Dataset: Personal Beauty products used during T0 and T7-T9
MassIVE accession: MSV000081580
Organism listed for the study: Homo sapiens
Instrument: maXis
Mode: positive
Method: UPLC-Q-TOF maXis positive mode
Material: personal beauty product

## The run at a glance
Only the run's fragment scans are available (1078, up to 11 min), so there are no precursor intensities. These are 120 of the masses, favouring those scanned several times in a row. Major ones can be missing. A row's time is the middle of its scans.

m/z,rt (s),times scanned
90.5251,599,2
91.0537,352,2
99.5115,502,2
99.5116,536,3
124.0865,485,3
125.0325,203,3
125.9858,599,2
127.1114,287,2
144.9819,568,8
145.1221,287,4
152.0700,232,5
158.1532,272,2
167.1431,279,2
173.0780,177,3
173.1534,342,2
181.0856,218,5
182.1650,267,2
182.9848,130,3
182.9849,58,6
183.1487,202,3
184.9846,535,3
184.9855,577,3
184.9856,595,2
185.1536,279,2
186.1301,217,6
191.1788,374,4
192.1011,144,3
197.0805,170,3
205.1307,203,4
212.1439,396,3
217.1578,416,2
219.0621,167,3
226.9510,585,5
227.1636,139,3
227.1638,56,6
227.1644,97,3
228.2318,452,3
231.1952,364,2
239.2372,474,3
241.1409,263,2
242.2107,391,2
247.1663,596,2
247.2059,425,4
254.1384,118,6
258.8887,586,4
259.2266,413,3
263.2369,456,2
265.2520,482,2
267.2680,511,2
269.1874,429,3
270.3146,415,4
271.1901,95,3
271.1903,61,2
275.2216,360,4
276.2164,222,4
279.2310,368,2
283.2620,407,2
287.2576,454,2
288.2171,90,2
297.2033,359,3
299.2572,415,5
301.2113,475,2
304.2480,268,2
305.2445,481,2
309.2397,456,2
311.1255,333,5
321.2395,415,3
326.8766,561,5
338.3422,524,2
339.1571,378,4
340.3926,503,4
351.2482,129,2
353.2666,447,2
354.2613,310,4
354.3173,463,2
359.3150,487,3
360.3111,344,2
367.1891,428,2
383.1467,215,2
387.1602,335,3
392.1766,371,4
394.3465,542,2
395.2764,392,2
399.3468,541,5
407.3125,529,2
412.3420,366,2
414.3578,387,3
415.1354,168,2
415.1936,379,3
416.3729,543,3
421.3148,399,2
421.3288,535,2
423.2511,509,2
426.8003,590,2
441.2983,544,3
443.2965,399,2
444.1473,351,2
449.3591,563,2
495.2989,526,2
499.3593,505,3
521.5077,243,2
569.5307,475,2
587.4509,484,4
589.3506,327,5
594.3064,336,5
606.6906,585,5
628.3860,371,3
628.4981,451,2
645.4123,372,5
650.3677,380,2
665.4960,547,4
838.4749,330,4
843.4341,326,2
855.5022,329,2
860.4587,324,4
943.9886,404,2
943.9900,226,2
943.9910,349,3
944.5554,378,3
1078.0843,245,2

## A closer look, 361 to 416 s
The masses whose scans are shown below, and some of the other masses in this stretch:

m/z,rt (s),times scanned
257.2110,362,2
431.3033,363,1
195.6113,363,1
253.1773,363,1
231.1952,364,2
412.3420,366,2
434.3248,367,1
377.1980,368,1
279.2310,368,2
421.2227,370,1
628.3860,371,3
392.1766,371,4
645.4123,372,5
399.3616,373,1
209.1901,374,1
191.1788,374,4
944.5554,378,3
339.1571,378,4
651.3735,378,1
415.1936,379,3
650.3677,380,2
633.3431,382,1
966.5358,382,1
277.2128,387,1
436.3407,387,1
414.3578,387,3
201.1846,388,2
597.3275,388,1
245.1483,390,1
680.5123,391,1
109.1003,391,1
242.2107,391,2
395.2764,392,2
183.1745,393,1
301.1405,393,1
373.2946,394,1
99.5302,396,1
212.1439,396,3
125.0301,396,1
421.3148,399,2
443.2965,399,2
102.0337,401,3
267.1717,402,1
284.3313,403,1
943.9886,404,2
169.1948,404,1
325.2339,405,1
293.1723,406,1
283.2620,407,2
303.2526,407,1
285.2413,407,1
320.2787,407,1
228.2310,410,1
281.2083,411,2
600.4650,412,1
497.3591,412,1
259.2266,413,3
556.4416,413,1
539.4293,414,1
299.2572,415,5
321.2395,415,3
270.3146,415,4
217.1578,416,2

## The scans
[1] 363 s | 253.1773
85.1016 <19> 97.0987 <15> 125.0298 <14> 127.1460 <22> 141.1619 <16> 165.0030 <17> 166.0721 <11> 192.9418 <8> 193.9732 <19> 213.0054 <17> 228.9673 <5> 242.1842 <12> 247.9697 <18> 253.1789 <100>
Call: Ion formula probably C13H26NaO3+. This ion alone may not settle the call.

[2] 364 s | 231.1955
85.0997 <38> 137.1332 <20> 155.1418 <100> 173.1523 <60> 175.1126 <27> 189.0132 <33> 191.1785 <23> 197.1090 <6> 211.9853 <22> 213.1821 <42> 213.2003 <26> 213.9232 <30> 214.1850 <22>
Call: Ion formula probably C13H27O3+.

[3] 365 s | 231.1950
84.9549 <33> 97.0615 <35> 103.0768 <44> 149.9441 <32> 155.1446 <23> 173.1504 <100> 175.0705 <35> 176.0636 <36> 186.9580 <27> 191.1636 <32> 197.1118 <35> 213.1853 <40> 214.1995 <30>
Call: The ion is C13H27O3+. A better scan would help confirm this. Some main peaks are unassigned, so the spectrum may be mixed.

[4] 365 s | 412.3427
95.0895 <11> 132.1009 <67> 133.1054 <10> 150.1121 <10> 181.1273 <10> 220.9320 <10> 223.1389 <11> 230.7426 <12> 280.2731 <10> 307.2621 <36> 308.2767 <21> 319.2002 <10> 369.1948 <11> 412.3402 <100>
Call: Ion formula probably C24H46NO4+.

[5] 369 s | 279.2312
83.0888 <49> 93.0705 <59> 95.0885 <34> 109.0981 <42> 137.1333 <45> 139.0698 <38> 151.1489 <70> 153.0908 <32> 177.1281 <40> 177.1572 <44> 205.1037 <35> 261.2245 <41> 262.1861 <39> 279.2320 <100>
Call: Likely formula C18H30O2 ([M+H]+, ion C18H31O2+).

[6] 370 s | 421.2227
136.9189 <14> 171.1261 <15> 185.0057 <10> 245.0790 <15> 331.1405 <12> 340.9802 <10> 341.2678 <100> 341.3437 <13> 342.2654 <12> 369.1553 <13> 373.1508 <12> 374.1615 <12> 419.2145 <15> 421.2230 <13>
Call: The ion is C18H38NaO7S+. A better scan would help confirm this. Some main peaks are unassigned, so the spectrum may be mixed.

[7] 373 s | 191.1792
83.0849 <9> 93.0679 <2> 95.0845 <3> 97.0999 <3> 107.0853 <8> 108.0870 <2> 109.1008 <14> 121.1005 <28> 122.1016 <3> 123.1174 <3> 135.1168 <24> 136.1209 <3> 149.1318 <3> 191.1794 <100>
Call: The ion is C14H23+.
Peaks: 83.0849 C6H11+ | 95.0845 C7H11+ (C7H12 lost) | 97.0999 C7H13+ (C7H10 lost) | 107.0853 C8H11+ (C6H12 lost) | 109.1008 C8H13+ (C6H10 lost) | 121.1005 C9H13+ (C5H10 lost) | 123.1174 C9H15+ (C5H8 lost) | 135.1168 C10H15+ (C4H8 lost) | 149.1318 C11H17+ (C3H6 lost) | 191.1794 C14H23+ precursor

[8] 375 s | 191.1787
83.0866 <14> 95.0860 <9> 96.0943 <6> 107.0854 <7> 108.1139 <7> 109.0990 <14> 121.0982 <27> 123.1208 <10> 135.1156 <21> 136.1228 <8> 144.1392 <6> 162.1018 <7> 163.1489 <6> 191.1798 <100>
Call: Ion formula probably C14H23+.

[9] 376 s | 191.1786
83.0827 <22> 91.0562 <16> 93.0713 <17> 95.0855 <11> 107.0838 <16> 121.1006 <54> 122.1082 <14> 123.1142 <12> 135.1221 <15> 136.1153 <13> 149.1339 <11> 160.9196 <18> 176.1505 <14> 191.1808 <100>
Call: Ion formula probably C14H23+.

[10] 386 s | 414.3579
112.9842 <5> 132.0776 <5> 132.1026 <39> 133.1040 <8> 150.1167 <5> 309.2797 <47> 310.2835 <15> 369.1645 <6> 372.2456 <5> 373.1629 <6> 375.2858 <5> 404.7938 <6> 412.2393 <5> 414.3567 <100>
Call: Ion formula probably C24H48NO4+.
Peaks: 132.1026 C6H14NO2+ | 309.2797 C20H37O2+ | 414.3567 C24H48NO4+ precursor

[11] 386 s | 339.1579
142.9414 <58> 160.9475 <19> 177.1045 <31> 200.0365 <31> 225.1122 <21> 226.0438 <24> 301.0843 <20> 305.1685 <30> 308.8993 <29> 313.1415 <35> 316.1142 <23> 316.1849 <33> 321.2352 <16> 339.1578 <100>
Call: Precursor loses H2S to 305.1685, C6H10O5 to 177.1045.

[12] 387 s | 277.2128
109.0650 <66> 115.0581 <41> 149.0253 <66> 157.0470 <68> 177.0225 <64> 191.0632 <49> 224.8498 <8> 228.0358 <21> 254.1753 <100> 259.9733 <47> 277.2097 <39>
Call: Ion formula probably C16H30NaO2+. This ion alone may not settle the call. Some main peaks are unassigned, so the spectrum may be mixed.

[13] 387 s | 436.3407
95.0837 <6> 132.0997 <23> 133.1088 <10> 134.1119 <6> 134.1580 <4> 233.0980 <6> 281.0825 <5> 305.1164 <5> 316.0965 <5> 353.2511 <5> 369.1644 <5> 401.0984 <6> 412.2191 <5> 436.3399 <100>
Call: Ion formula probably C24H47NNaO4+. This ion alone may not settle the call.

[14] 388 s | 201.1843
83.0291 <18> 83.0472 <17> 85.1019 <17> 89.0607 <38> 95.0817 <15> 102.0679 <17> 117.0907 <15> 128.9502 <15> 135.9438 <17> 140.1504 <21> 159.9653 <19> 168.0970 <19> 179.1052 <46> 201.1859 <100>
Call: The ion is C12H25O2+. A better scan would help confirm this. Some main peaks are unassigned, so the spectrum may be mixed.

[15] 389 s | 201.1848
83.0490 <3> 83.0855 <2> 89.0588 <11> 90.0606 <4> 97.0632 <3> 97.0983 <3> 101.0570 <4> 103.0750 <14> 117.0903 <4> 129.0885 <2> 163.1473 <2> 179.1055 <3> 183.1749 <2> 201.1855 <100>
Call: The ion is C12H25O2+. Likely class: Fatty Acyls.
Peaks: 83.0490 C5H7O+ | 83.0855 C6H11+ | 103.0750 C5H11O2+ (C7H14 lost) | 117.0903 C6H13O2+ (C6H12 lost) | 183.1749 C12H23O+ (H2O lost) | 201.1855 C12H25O2+ precursor
Ranked candidates for C12H24O2 [M+H]+: Dodecanoic acid, CCCCCCCCCCCC(=O)O, p=0.25 | Ethyl decanoate, CCCCCCCCCC(=O)OCC, p=0.12 | other, p=0.63

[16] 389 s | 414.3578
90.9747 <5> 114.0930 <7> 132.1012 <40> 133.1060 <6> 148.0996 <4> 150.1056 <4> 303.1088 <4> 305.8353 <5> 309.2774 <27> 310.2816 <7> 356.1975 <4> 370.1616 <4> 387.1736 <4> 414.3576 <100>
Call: Ion formula probably C24H48NO4+.
Peaks: 132.1012 C6H14NO2+ | 309.2774 C20H37O2+ | 414.3576 C24H48NO4+ precursor

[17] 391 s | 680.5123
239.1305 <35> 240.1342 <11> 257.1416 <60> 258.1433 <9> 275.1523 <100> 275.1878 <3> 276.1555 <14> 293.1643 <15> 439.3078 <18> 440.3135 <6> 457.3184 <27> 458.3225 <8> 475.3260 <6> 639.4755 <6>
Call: Ranked ion formulas (unconfirmed): C39H70NO8+, score 0.39.

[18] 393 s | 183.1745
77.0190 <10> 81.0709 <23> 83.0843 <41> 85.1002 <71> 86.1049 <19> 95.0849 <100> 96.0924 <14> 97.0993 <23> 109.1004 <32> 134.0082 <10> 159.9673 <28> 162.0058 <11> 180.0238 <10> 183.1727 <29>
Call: Likely formula C12H22O ([M+H]+, ion C12H23O+).
Peaks: 81.0709 C6H9+ | 83.0843 C6H11+ | 85.1002 C6H13+ (C6H10O lost) | 95.0849 C7H11+ (C5H12O lost) | 109.1004 C8H13+ (C4H10O lost) | 183.1727 C12H23O+ precursor
Ranked candidates for C12H22O [M+H]+: Geosmin, CC1CCCC2(C)CCCCC12O, p=0.24 | CC1CCC2C(CO)CCCCC12 (in silico), p=0.03 | other, p=0.73

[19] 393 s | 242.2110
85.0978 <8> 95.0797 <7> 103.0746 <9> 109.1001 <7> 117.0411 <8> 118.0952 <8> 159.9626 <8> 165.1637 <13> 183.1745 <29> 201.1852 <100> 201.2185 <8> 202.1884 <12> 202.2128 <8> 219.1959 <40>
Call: Ion formula probably C14H28NO2+.
Peaks: 103.0746 C5H11O2+ | 109.1001 C8H13+ | 165.1637 C12H21+ (C2H7NO2 lost) | 183.1745 C12H23O+ (C2H5NO lost) | 201.1852 C12H25O2+ (C2H3N lost)

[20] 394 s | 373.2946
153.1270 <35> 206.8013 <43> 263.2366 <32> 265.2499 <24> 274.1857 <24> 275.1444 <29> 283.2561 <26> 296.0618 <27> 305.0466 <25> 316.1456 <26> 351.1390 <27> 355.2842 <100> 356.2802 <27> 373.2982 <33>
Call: Ion formula probably C21H41O5+. Some main peaks are unassigned, so the spectrum may be mixed.

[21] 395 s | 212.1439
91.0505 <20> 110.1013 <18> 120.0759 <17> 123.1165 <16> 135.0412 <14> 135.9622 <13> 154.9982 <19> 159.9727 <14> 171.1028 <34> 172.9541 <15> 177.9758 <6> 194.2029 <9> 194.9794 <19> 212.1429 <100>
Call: Ion formula probably C15H18N+.

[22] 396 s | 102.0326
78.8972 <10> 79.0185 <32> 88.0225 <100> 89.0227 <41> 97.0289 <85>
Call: No annotation.

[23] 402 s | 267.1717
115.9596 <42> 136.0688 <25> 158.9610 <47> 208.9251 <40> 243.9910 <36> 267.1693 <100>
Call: The ion is C17H24NaO+. This ion alone may not settle the call. Some main peaks are unassigned, so the spectrum may be mixed.

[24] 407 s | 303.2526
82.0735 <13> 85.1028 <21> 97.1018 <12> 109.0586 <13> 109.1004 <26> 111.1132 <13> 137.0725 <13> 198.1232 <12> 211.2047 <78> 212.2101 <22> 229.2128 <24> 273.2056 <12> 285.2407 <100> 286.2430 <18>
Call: Tentatively the lipid MG 14:0 (C17H34O4, [M+H]+).
Peaks: 97.1018 C7H13+ | 109.1004 C8H13+ | 211.2047 C14H27O+ (C3H8O3 lost) | 273.2056 C15H29O4+ (C2H6 lost) | 285.2407 C17H33O3+ (H2O lost)

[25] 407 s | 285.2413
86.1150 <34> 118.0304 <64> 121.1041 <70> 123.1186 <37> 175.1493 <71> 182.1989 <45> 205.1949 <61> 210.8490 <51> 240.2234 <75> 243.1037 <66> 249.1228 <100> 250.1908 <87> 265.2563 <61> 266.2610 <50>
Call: Ion formula probably C17H33O3+. This ion alone may not settle the call. Some main peaks are unassigned, so the spectrum may be mixed.

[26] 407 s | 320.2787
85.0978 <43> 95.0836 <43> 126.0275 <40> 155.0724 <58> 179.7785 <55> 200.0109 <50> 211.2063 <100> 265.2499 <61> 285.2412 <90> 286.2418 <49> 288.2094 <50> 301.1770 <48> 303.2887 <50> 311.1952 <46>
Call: Elutes with scan 24, and together they fit one molecule, C17H34O4, as [M+H]+ there and [M+NH4]+ here. That would make the ion C17H38NO4+.

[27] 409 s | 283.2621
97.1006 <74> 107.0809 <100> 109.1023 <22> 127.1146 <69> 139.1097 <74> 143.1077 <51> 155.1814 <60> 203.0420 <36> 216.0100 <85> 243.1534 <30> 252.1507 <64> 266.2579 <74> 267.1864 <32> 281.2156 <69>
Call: The ion is C18H35O2+. A better scan would help confirm this. Some main peaks are unassigned, so the spectrum may be mixed.

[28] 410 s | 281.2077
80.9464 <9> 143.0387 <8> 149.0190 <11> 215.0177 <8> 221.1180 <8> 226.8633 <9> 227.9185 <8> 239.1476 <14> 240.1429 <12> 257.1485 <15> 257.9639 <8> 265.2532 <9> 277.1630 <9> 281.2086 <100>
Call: Ion formula probably C15H30NaO3+. This ion alone may not settle the call.

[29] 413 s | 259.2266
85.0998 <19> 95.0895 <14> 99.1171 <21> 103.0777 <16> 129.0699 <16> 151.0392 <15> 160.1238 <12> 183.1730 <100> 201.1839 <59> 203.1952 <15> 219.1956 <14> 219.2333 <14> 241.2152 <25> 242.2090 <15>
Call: Likely formula C15H30O3 ([M+H]+, ion C15H31O3+).
Peaks: 85.0998 C6H13+ | 99.1171 C7H15+ | 183.1730 C12H23O+ (C3H8O2 lost) | 201.1839 C12H25O2+ (C3H6O lost) | 219.1956 C12H27O3+ (C3H4 lost) | 241.2152 C15H29O2+ (H2O lost)
Ranked candidates for C15H30O3 [M+H]+: 2-hydroxypropyl dodecanoate, CCCCCCCCCCCC(=O)OCC(C)O, p=0.18 | other, p=0.82

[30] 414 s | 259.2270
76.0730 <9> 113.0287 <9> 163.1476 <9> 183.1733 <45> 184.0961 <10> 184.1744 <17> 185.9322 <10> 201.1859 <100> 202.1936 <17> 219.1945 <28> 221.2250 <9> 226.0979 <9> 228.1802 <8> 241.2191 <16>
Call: The ion is C15H31O3+.
Peaks: 163.1476 C12H19+ | 183.1733 C12H23O+ (C3H8O2 lost) | 201.1859 C12H25O2+ (C3H6O lost) | 219.1945 C12H27O3+ (C3H4 lost)
Ranked candidates for C15H30O3 [M+H]+: 2-hydroxypropyl dodecanoate, CCCCCCCCCCCC(=O)OCC(C)O, p=0.10 | 1-hydroxypropyl dodecanoate, CCCCCCCCCCCC(=O)OC(O)CC, p=0.06 | 1-hydroxypropan-2-yl dodecanoate, CCCCCCCCCCCC(=O)OC(C)CO, p=0.05 | other, p=0.79

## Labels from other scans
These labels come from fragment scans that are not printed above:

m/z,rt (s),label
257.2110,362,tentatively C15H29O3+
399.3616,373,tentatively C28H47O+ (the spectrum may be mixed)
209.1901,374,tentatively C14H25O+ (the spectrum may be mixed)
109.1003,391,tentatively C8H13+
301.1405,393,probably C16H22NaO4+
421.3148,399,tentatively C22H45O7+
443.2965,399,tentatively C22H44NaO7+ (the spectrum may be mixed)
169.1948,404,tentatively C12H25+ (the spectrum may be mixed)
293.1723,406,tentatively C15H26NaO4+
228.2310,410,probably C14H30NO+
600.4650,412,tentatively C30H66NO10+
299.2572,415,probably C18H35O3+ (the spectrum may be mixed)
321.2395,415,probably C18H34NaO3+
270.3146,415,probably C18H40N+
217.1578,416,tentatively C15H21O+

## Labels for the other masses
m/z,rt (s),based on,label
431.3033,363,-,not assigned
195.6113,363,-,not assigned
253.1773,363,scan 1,tentatively C13H26NaO3+
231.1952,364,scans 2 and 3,tentatively C13H27O3+
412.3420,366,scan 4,tentatively C24H46NO4+
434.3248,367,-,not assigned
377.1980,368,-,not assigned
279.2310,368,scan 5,probably C18H30O2 [M+H]+
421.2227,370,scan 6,probably C18H38NaO7S+ (the spectrum may be mixed)
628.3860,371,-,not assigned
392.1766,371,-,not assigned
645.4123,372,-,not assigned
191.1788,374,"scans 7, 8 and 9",C14H23+
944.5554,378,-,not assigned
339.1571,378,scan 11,not assigned
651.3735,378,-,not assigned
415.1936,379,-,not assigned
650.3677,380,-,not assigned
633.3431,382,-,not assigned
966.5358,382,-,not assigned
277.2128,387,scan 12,tentatively C16H30NaO2+ (the spectrum may be mixed)
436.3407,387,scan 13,tentatively C24H47NNaO4+
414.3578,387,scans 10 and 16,tentatively C24H48NO4+
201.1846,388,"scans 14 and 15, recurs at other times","probably C12H25O2+ (the spectrum may be mixed) (perhaps background, or a peak's tail)"
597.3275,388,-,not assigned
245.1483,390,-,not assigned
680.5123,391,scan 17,not assigned
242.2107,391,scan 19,tentatively C14H28NO2+
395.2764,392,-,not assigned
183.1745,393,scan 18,probably C12H22O [M+H]+
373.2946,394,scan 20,tentatively C21H41O5+ (the spectrum may be mixed)
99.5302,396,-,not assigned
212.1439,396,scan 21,tentatively C15H18N+
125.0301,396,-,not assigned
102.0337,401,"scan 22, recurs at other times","not assigned (perhaps background, or a peak's tail)"
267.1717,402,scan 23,probably C17H24NaO+ (the spectrum may be mixed)
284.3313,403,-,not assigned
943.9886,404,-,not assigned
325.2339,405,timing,probably [M+Na]+ of the molecule that gives 303.2526 (tentatively MG 14:0)
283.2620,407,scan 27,probably C18H35O2+ (the spectrum may be mixed)
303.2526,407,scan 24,"tentatively MG 14:0, C17H34O4 [M+H]+"
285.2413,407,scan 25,tentatively C17H33O3+ (the spectrum may be mixed)
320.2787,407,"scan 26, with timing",probably [M+NH4]+ of the molecule that gives 303.2526 (tentatively MG 14:0)
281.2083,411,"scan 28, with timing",probably [M+Na]+ of the molecule that gives 259.2266 (C15H30O3)
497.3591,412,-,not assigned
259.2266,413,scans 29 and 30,probably C15H30O3 [M+H]+
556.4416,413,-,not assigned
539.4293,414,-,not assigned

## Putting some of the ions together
- At 407 s, 3 masses probably come from one molecule, tentatively MG 14:0 (C17H34O4): 303.2526 [M+H]+, 325.2339 [M+Na]+ and 320.2787 [M+NH4]+.
- At 413 s, 2 masses probably come from one molecule, C15H30O3: 259.2266 [M+H]+ and 281.2083 [M+Na]+.